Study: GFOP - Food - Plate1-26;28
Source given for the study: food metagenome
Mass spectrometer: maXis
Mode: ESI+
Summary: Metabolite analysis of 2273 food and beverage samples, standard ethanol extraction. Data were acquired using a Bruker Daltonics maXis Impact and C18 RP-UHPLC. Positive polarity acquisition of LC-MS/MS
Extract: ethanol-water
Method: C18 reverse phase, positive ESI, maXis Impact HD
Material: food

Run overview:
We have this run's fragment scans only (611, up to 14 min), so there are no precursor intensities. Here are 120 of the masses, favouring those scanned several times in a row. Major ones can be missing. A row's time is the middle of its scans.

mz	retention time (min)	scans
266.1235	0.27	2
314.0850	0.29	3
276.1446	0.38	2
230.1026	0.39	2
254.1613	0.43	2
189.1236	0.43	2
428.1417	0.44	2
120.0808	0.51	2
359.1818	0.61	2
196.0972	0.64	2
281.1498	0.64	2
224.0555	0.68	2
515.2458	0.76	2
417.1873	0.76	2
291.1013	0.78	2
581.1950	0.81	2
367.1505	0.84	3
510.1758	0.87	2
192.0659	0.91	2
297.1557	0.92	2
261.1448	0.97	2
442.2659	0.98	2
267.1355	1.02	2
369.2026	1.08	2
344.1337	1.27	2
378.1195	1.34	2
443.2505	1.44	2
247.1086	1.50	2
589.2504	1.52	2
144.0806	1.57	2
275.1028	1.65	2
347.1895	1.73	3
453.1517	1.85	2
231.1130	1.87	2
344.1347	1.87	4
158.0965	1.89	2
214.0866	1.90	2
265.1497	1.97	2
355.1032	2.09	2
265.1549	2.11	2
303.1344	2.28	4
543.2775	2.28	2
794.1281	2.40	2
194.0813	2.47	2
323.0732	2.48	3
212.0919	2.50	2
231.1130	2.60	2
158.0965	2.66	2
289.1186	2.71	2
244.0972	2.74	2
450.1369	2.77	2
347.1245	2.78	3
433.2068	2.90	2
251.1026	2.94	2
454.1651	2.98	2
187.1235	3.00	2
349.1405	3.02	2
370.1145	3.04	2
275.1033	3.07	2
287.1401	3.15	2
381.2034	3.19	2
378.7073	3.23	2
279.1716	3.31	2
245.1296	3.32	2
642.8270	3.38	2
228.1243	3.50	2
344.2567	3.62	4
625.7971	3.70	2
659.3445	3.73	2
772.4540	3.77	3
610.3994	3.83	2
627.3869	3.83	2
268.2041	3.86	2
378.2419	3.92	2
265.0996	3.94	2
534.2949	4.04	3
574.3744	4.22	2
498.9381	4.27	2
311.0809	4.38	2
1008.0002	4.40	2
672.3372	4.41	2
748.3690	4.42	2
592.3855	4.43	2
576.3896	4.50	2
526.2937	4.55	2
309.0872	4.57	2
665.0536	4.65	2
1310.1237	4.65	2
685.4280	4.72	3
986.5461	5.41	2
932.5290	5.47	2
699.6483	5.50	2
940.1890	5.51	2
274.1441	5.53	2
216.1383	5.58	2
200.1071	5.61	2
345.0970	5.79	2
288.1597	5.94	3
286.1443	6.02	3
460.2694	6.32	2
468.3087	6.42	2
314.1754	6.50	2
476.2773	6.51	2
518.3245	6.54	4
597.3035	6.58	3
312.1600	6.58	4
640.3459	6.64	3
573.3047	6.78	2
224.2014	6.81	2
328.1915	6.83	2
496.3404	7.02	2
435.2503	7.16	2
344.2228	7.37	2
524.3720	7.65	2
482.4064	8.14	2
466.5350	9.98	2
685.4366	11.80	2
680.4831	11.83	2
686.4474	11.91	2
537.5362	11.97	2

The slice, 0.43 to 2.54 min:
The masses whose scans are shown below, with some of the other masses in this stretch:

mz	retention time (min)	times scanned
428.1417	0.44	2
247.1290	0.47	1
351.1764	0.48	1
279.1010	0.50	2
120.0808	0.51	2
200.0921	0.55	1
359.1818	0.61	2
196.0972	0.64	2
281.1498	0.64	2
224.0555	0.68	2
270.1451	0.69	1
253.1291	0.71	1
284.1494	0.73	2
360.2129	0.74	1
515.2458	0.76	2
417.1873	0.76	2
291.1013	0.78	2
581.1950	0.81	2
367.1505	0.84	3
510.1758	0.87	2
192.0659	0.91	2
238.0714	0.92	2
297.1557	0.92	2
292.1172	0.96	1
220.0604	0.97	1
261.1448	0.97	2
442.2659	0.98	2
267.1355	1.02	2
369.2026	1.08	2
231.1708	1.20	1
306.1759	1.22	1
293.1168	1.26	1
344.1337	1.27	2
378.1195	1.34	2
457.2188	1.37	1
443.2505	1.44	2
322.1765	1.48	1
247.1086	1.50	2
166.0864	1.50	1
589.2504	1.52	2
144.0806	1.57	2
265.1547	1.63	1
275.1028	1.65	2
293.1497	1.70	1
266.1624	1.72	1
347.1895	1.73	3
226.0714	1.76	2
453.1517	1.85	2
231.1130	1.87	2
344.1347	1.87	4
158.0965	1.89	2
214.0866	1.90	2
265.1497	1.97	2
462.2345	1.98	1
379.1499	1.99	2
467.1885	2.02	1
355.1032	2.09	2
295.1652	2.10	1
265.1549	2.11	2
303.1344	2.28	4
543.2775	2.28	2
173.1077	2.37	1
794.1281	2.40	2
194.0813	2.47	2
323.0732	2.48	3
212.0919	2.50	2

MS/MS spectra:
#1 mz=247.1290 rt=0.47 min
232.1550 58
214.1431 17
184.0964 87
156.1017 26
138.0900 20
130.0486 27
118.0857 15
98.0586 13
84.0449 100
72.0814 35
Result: Likely formula C10H18N2O5 ([M+H]+, ion C10H19N2O5+). Class: Carboxylic acids and derivatives.
Possible structures for C10H18N2O5 [M+H]+ (probability):
- gamma-glutamylvaline, CC(C)C(NC(=O)CCC(N)C(=O)O)C(=O)O: 0.55
- 2-amino-5-[[(1S)-1-carboxybutyl]amino]-5-oxopentanoic acid, CCCC(NC(=O)CCC(N)C(=O)O)C(=O)O: 0.04
- H-glu-val-oh, CC(C)C(NC(=O)C(N)CCC(=O)O)C(=O)O: 0.03
- not listed: 0.38
Annotated peaks:
- 184.0964 C9H14NO3+
- 156.1017 C8H14NO2+
- 118.0857 C5H12NO2+
- 84.0449 C4H6NO+
- 72.0814 C4H10N+

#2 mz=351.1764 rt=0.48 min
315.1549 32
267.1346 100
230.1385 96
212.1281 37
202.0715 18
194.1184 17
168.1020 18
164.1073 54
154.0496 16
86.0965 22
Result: Likely formula C14H26N2O8 ([M+H]+, ion C14H27N2O8+).
Possible structures for C14H26N2O8 [M+H]+ (probability):
- CC(C)CC(NCC(=O)C(O)C(O)C(O)CO)C(=O)NCC(=O)O (in silico): 0.10
- CCC(C)C(NCC(=O)C(O)C(O)C(O)CO)C(=O)NCC(=O)O (in silico): 0.04
- not listed: 0.86
Annotated peaks:
- 315.1549 C14H23N2O6+
- 267.1346 C13H19N2O4+
- 230.1385 C11H20NO4+
- 212.1281 C11H18NO3+
- 202.0715 C8H12NO5+
- 194.1184 C11H16NO2+
- 168.1020 C9H14NO2+
- 164.1073 C10H14NO+
- 154.0496 C7H8NO3+
- 86.0965 C5H12N+

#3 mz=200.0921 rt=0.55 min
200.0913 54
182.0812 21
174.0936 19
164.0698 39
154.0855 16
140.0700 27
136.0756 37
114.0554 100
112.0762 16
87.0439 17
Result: The ion is C9H14NO4+.
Annotated peaks:
- 200.0913 C9H14NO4+ precursor
- 182.0812 C9H12NO3+
- 164.0698 C9H10NO2+
- 154.0855 C8H12NO2+
- 140.0700 C7H10NO2+
- 136.0756 C8H10NO+
- 114.0554 C5H8NO2+
- 112.0762 C6H10NO+
- 87.0439 C4H7O2+

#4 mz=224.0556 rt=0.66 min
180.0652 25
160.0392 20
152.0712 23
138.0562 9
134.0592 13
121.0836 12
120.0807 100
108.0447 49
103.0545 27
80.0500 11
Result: Best ion formula, uncertain: C10H10NO5+. This ion alone may not settle the call.
Annotated peaks:
- 180.0652 C9H10NO3+
- 160.0392 C9H6NO2+
- 152.0712 C8H10NO2+
- 134.0592 C8H8NO+
- 108.0447 C6H6NO+
- 103.0545 C8H7+
- 80.0500 C5H6N+

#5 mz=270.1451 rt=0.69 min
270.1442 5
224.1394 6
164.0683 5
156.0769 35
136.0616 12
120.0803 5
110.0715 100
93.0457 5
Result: Likely formula C12H19N3O4 ([M+H]+, ion C12H20N3O4+).
Possible structures for C12H19N3O4 [M+H]+ (probability):
- O=C(CCCCCO)NC(Cc1cnc[nH]1)C(=O)O (in silico): 0.16
- not listed: 0.84
Annotated peaks:
- 270.1442 C12H20N3O4+ precursor
- 224.1394 C11H18N3O2+
- 156.0769 C6H10N3O2+
- 120.0803 C8H10N+
- 110.0715 C5H8N3+
- 93.0457 C5H5N2+

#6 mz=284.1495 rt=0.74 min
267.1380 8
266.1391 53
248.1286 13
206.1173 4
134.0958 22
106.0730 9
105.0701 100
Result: Likely formula C14H21NO5 ([M+H]+, ion C14H22NO5+).
Possible structures for C14H21NO5 [M+H]+ (probability):
- 3,4,5,6-tetrahydroxy-2-(2-phenylethylamino)hexanal, O=CC(NCCc1ccccc1)C(O)C(O)C(O)CO: 0.14
- OCC1OC(O)(CNCCc2ccccc2)C(O)C1O (in silico): 0.05
- OC1COC(O)(CNCCc2ccccc2)C(O)C1O (in silico): 0.05
- OCC1(O)OC(CNCCc2ccccc2)C(O)C1O: 0.03
- not listed: 0.73
Annotated peaks:
- 266.1391 C14H20NO4+
- 248.1286 C14H18NO3+
- 206.1173 C12H16NO2+
- 134.0958 C9H12N+
- 105.0701 C8H9+

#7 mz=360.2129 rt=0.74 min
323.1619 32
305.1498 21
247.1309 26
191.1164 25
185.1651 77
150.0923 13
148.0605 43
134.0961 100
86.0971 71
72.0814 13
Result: Likely formula C16H29N3O6 ([M+H]+, ion C16H30N3O6+).
Possible structures for C16H29N3O6 [M+H]+ (probability):
- Leu-Val-Glu, CC(C)CC(N)C(=O)NC(C(=O)NC(CCC(=O)O)C(=O)O)C(C)C: 0.06
- Ile-Val-Glu, CCC(C)C(N)C(=O)NC(C(=O)NC(CCC(=O)O)C(=O)O)C(C)C: 0.06
- not listed: 0.88
Annotated peaks:
- 247.1309 C13H17N3O2+•
- 185.1651 C10H21N2O+
- 150.0923 C9H12NO+
- 148.0605 C5H10NO4+
- 134.0961 C9H12N+
- 86.0971 C5H12N+
- 72.0814 C4H10N+

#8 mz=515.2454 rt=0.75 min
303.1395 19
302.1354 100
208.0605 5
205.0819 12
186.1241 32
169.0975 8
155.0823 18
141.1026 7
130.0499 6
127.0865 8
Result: Likely formula C21H34N6O9 ([M+H]+, ion C21H35N6O9+). Class: Carboxylic acids and derivatives.
Possible structures for C21H34N6O9 [M+H]+ (probability):
- CC(C)C(NC(=O)C(N)CC(N)=O)C(=O)N1CCCC1C(=O)NCC(=O)NC(CCC(=O)O)C(=O)O (in silico): 0.21
- not listed: 0.79
Annotated peaks:
- 302.1354 C12H20N3O6+
- 208.0605 C10H10NO4+
- 205.0819 C7H13N2O5+
- 186.1241 C8H16N3O2+
- 169.0975 C8H13N2O2+
- 155.0823 C7H11N2O2+
- 141.1026 C7H13N2O+
- 130.0499 C5H8NO3+
- 127.0865 C6H11N2O+

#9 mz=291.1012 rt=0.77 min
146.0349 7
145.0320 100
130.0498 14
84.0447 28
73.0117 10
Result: The ion is C11H19N2O5S+. Class: Carboxylic acids and derivatives.
Annotated peaks:
- 145.0320 C6H9O2S+
- 130.0498 C5H8NO3+
- 84.0447 C4H6NO+
- 73.0117 C3H5S+

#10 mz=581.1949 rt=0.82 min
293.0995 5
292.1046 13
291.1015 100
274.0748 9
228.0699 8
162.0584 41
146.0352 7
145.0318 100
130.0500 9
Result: The ion is C22H37N4O10S2+.
Annotated peaks:
- 274.0748 C11H16NO5S+
- 228.0699 C10H14NO3S+
- 162.0584 C6H12NO2S+
- 145.0318 C6H9O2S+
- 130.0500 C5H8NO3+

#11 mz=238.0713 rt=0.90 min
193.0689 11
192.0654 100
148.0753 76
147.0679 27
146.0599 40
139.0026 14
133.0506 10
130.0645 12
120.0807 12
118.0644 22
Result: The ion is C11H12NO5+.
Annotated peaks:
- 192.0654 C10H10NO3+
- 148.0753 C9H10NO+
- 147.0679 C9H9NO+•
- 146.0599 C9H8NO+
- 133.0506 C5H9O4+
- 130.0645 C9H8N+
- 120.0807 C8H10N+
- 118.0644 C8H8N+

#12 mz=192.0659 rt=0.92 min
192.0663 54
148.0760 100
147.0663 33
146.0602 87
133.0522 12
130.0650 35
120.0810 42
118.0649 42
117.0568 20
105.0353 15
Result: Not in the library, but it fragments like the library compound (O=C(O)c1ccc(O)c2ncccc12) offset by +2.0157 = +H2. (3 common, 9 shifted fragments) So [M+H]+ of C10H9NO3. The scaffold is a hypothesis.
Annotated peaks:
- 192.0663 C10H10NO3+ precursor
- 148.0760 C9H10NO+
- 146.0602 C9H8NO+
- 130.0650 C9H8N+
- 120.0810 C8H10N+
- 118.0649 C8H8N+
- 117.0568 C8H7N+•

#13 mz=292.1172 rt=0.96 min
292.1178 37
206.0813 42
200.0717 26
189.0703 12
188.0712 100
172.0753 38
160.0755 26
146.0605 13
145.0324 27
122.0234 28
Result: Precursor loses C5H8O4 to 160.0755. Candidate ion formulas, none certain: C15H18NO5+ 0.76. The first would be C15H17NO5 as [M+H]+. If C15H18NO5+: assigned product ions: 206.0813 C11H12NO3+, 200.0717 C12H10NO2+, 188.0712 C11H10NO2+, 172.0753 C11H10NO+, 160.0755 C10H10NO+, 146.0605 C9H8NO+, 122.0234 C6H4NO2+.

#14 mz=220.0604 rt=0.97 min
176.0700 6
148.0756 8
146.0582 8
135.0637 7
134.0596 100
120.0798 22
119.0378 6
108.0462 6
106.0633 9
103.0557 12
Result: Best ion formula, uncertain: C11H10NO4+.
Annotated peaks:
- 176.0700 C10H10NO2+
- 148.0756 C9H10NO+
- 134.0596 C8H8NO+

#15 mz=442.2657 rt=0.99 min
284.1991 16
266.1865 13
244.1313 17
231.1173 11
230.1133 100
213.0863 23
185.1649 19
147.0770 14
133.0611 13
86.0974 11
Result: Likely formula C20H35N5O6 ([M+H]+, ion C20H36N5O6+).
Possible structures for C20H35N5O6 [M+H]+ (probability):
- CCC(C)C(N)C(=O)NC(C(=O)N1CCCC1C(=O)NC(CC(N)=O)C(=O)O)C(C)C (in silico): 0.10
- CC(C)CC(N)C(=O)NC(C(=O)N1CCCC1C(=O)NC(CC(N)=O)C(=O)O)C(C)C (in silico): 0.05
- not listed: 0.85
Annotated peaks:
- 266.1865 C14H24N3O2+
- 230.1133 C9H16N3O4+
- 213.0863 C9H13N2O4+
- 185.1649 C10H21N2O+
- 147.0770 C5H11N2O3+
- 133.0611 C4H9N2O3+
- 86.0974 C5H12N+

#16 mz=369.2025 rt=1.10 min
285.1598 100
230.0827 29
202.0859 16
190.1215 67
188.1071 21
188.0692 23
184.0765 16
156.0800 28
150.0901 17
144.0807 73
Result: Small ions: 144.0807 C10H10N+.

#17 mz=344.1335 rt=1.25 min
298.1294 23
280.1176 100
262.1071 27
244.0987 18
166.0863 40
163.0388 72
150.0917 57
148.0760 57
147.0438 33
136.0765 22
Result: Likely formula C15H21NO8 ([M+H]+, ion C15H22NO8+).
Possible structures for C15H21NO8 [M+H]+ (probability):
- N-(1-deoxy-fructopyranos-1-yl)-tyrosine betaine, O=C(O)C(Cc1ccc(O)cc1)NCC1(O)OCC(O)C(O)C1O: 0.08
- O=C(O)C(Cc1ccc(O)cc1)NCC(=O)C(O)C(O)C(O)CO: 0.08
- not listed: 0.84
Annotated peaks:
- 298.1294 C14H20NO6+
- 280.1176 C14H18NO5+
- 262.1071 C14H16NO4+
- 166.0863 C9H12NO2+
- 163.0388 C9H7O3+
- 150.0917 C9H12NO+
- 148.0760 C9H10NO+
- 147.0438 C9H7O2+
- 136.0765 C8H10NO+

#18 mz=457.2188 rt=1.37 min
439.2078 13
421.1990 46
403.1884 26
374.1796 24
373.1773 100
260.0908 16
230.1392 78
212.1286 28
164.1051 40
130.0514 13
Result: Likely formula C21H32N2O9 ([M+H]+, ion C21H33N2O9+). Class: Carboxylic acids and derivatives.
Annotated peaks:
- 439.2078 C21H31N2O8+
- 421.1990 C21H29N2O7+
- 373.1773 C20H25N2O5+
- 230.1392 C11H20NO4+
- 212.1286 C11H18NO3+

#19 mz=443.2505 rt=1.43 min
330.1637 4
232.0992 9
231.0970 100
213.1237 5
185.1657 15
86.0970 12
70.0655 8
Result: Likely formula C20H34N4O7 ([M+H]+, ion C20H35N4O7+).
Possible structures for C20H34N4O7 [M+H]+ (probability):
- CCC(C)C(N)C(=O)NC(C(=O)N1CCCC1C(=O)NC(CC(=O)O)C(=O)O)C(C)C (in silico): 0.07
- CC(C)CC(N)C(=O)NC(C(=O)N1CCCC1C(=O)NC(CC(=O)O)C(=O)O)C(C)C (in silico): 0.06
- not listed: 0.87
Annotated peaks:
- 231.0970 C9H15N2O5+
- 213.1237 C10H17N2O3+
- 185.1657 C10H21N2O+
- 86.0970 C5H12N+
- 70.0655 C4H8N+

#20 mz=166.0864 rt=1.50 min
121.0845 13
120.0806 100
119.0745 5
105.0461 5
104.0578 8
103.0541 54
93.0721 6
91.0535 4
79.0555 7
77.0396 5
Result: The ion is C9H12NO2+. Possibly formed in the source.
Annotated peaks:
- 120.0806 C8H10N+
- 103.0541 C8H7+
- 91.0535 C7H7+
- 77.0396 C6H5+

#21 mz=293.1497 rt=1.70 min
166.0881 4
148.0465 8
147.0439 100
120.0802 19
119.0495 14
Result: Likely formula C15H20N2O4 ([M+H]+, ion C15H21N2O4+). Class: Cinnamic acids and derivatives.
Possible structures for C15H20N2O4 [M+H]+ (probability):
- NC(CCCCNC(=O)C=Cc1ccc(O)cc1)C(=O)O (in silico): 0.14
- not listed: 0.86
Annotated peaks:
- 147.0439 C9H7O2+
- 120.0802 C8H10N+
- 119.0495 C8H7O+

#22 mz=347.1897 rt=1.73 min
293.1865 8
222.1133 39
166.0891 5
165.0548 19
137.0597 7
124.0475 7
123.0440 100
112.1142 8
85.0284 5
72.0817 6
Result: Small ions: 123.0440 C7H7O2+, 85.0284 C4H5O2+.

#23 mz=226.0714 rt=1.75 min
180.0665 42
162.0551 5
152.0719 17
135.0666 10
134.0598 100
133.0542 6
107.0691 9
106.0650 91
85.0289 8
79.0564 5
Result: Likely formula C10H11NO5 ([M+H]+, ion C10H12NO5+).
Annotated peaks:
- 180.0665 C9H10NO3+
- 162.0551 C9H8NO2+
- 134.0598 C8H8NO+
- 106.0650 C7H8N+
- 85.0289 C4H5O2+

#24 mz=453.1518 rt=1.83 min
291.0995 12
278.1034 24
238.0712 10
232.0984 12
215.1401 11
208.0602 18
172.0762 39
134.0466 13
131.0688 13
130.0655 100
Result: Likely formula C20H24N2O10 ([M+H]+, ion C20H25N2O10+). A better scan would help confirm this.
Possible structures for C20H24N2O10 [M+H]+ (probability):
- O=C(O)CC(NC(=O)Cc1cn(C2OC(CO)C(O)C(O)C2O)c2ccccc12)C(=O)O (in silico): 0.14
- not listed: 0.86
Annotated peaks:
- 278.1034 C14H16NO5+
- 238.0712 C11H12NO5+
- 215.1401 C10H19N2O3+
- 208.0602 C10H10NO4+
- 172.0762 C11H10NO+
- 134.0466 C7H6N2O+•
- 130.0655 C9H8N+

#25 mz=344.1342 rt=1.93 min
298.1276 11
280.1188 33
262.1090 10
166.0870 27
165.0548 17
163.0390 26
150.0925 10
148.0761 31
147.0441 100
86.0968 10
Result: The ion is C15H22NO8+.
Annotated peaks:
- 298.1276 C14H20NO6+
- 280.1188 C14H18NO5+
- 166.0870 C9H12NO2+
- 165.0548 C9H9O3+
- 163.0390 C9H7O3+
- 148.0761 C9H10NO+
- 147.0441 C9H7O2+
- 86.0968 C5H12N+

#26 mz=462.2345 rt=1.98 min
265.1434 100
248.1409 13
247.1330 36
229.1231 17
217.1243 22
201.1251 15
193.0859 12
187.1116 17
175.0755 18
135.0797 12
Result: Likely formula C21H32O10 ([M+NH4]+, ion C21H36NO10+). Class: Prenol lipids.
Possible structures for C21H32O10 [M+NH4]+ (probability):
- dihydrophaseic acid 4-O-glucoside, CC(C=CC1(O)C2(C)COC1(C)CC(OC1OC(CO)C(O)C(O)C1O)C2)=CC(=O)O: 0.27
- CC1C2(OC3OC(CO)C(O)C(O)C3O)CC34CC(=O)OC3(CC(O)C4C)C1(C)CO2: 0.05
- not listed: 0.68
Annotated peaks:
- 265.1434 C15H21O4+
- 248.1409 C15H20O3+•
- 247.1330 C15H19O3+
- 229.1231 C15H17O2+
- 193.0859 C11H13O3+
- 187.1116 C13H15O+
- 175.0755 C11H11O2+
- 135.0797 C9H11O+

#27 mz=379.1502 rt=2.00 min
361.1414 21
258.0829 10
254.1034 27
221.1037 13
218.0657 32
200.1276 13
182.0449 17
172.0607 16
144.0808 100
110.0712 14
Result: Small ions: 172.0607 C7H10NO4+, 144.0808 C10H10N+, 110.0712 C5H8N3+.

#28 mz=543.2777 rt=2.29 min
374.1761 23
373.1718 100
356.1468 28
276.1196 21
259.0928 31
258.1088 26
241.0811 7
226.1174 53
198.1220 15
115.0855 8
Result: Likely formula C23H38N6O9 ([M+H]+, ion C23H39N6O9+).
Possible structures for C23H38N6O9 [M+H]+ (probability):
- CCC(C)C(NC(=O)CN)C(=O)N1CCCC1C(=O)NC(CCC(N)=O)C(=O)NC(CCC(=O)O)C(=O)O (in silico): 0.12
- CC(C)CC(NC(=O)CN)C(=O)N1CCCC1C(=O)NC(CCC(N)=O)C(=O)NC(CCC(=O)O)C(=O)O (in silico): 0.09
- not listed: 0.79
Annotated peaks:
- 373.1718 C15H25N4O7+
- 276.1196 C10H18N3O6+
- 259.0928 C10H15N2O6+
- 258.1088 C10H16N3O5+
- 226.1174 C8H14N6O2+•
- 198.1220 C7H14N6O+•

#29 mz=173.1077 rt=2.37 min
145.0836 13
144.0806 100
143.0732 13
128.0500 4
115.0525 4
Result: The ion is C11H13N2+.
Annotated peaks:
- 144.0806 C10H10N+
- 143.0732 C10H9N+•
- 128.0500 C9H6N+

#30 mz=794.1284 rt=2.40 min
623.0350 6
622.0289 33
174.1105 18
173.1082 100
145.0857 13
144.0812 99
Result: Small ions: 173.1082 C11H13N2+, 144.0812 C10H10N+.

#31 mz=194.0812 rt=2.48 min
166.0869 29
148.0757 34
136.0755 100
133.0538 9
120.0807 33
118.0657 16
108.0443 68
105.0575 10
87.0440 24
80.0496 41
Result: The ion is C10H12NO3+.
Annotated peaks:
- 166.0869 C9H12NO2+
- 148.0757 C9H10NO+
- 136.0755 C8H10NO+
- 120.0807 C8H10N+
- 118.0657 C8H8N+
- 108.0443 C6H6NO+
- 87.0440 C4H7O2+
- 80.0496 C5H6N+

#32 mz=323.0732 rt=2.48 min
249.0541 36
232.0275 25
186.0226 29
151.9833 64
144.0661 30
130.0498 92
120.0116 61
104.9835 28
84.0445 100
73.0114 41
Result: Tentatively gamma-glutamyl-S-allylmercaptocysteine, C=CCSSCC(NC(=O)CCC(N)C(=O)O)C(=O)O (C11H18N2O5S2, [M+H]+). Class: Carboxylic acids and derivatives.
Possible structures for C11H18N2O5S2 [M+H]+ (probability):
- gamma-glutamyl-S-allylmercaptocysteine, C=CCSSCC(NC(=O)CCC(N)C(=O)O)C(=O)O: 0.68
- not listed: 0.32
Annotated peaks:
- 249.0541 C8H13N2O5S+
- 232.0275 C8H10NO5S+
- 186.0226 C7H8NO3S+
- 151.9833 C3H6NO2S2+
- 144.0661 C6H10NO3+
- 130.0498 C5H8NO3+
- 120.0116 C3H6NO2S+
- 104.9835 C3H5S2+
- 84.0445 C4H6NO+
- 73.0114 C3H5S+

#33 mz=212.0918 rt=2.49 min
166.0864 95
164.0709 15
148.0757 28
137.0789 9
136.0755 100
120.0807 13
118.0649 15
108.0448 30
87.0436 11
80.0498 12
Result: Likely formula C10H13NO4 ([M+H]+, ion C10H14NO4+).
Possible structures for C10H13NO4 [M+H]+ (probability):
- 4-[2-formyl-5-(hydroxymethyl)pyrrol-1-yl]butanoic acid, O=Cc1ccc(CO)n1CCCC(=O)O: 0.33
- 2-[2-formyl-5-(hydroxymethyl)pyrrol-1-yl]butanoic acid, CCC(C(=O)O)n1c(C=O)ccc1CO: 0.04
- not listed: 0.63
Annotated peaks:
- 166.0864 C9H12NO2+
- 164.0709 C9H10NO2+
- 148.0757 C9H10NO+
- 136.0755 C8H10NO+
- 120.0807 C8H10N+
- 118.0649 C8H8N+
- 108.0448 C6H6NO+
- 87.0436 C4H7O2+
- 80.0498 C5H6N+

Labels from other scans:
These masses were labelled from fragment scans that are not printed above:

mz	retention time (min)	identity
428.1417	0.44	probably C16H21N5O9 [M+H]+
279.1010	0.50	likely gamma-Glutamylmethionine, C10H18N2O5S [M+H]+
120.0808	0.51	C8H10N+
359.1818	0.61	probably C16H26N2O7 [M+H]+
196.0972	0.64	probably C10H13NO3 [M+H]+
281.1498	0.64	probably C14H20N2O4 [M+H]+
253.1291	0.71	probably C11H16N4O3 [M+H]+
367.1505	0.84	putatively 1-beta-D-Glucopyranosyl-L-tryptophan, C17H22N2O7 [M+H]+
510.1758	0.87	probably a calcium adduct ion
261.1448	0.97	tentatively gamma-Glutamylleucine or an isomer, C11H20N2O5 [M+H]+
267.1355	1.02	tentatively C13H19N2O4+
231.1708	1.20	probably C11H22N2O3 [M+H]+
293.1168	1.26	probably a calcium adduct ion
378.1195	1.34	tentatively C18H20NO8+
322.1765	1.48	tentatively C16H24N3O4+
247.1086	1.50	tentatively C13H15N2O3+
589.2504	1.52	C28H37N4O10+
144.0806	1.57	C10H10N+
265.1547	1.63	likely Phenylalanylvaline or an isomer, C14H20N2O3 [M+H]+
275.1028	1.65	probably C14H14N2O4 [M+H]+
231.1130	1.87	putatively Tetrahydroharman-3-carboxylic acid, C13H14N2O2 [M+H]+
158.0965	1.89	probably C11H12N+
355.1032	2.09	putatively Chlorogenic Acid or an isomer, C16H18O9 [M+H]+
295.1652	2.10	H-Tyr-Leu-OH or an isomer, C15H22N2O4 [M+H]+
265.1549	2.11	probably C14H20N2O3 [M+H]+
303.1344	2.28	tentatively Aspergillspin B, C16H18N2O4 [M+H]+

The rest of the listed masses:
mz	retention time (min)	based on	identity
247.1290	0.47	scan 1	probably C10H18N2O5 [M+H]+
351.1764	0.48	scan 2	probably C14H26N2O8 [M+H]+
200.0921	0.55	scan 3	C9H14NO4+
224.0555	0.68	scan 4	tentatively C10H10NO5+
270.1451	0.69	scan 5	probably C12H19N3O4 [M+H]+
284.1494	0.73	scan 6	probably C14H21NO5 [M+H]+
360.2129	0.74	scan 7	probably C16H29N3O6 [M+H]+
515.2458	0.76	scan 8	probably C21H34N6O9 [M+H]+
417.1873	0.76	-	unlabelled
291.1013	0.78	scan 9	C11H19N2O5S+
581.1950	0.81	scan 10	C22H37N4O10S2+
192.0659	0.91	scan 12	probably C10H9NO3 [M+H]+
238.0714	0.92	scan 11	C11H12NO5+
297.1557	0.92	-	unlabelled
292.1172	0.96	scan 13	unlabelled
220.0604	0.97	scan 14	tentatively C11H10NO4+
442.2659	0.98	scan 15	probably C20H35N5O6 [M+H]+
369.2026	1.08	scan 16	unlabelled
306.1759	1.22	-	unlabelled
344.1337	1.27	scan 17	probably C15H21NO8 [M+H]+
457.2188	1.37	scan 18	probably C21H32N2O9 [M+H]+
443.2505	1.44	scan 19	probably C20H34N4O7 [M+H]+
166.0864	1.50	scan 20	probably C9H12NO2+
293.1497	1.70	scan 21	probably C15H20N2O4 [M+H]+
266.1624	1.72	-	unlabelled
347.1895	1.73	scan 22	unlabelled
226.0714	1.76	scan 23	probably C10H11NO5 [M+H]+
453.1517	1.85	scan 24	probably C20H24N2O10 [M+H]+
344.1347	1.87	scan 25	C15H22NO8+
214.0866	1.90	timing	probably [M+H-NH3]+ of the molecule that gives 231.1130 (putatively Tetrahydroharman-3-carboxylic acid)
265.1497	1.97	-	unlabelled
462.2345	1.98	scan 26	probably C21H32O10 [M+NH4]+
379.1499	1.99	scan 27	unlabelled
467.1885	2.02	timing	probably [M+Na]+ of the molecule that gives 462.2345 (C21H32O10)
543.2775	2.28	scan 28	probably C23H38N6O9 [M+H]+
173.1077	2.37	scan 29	C11H13N2+
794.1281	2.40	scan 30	unlabelled
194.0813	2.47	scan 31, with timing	probably [M+H-H2O]+ of the molecule that gives 212.0919 (C10H13NO4)
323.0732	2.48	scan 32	tentatively gamma-glutamyl-S-allylmercaptocysteine, C11H18N2O5S2 [M+H]+
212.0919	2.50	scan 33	probably C10H13NO4 [M+H]+

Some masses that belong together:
- At 1.87 min, 2 masses probably come from one molecule, putatively Tetrahydroharman-3-carboxylic acid (C13H14N2O2): 231.1130 [M+H]+ and 214.0866 [M+H-NH3]+.
- At 1.98 min, 2 masses probably come from one molecule, C21H32O10: 462.2345 [M+NH4]+ and 467.1885 [M+Na]+.
- At 2.50 min, 2 masses probably come from one molecule, C10H13NO4: 212.0919 [M+H]+ and 194.0813 [M+H-H2O]+.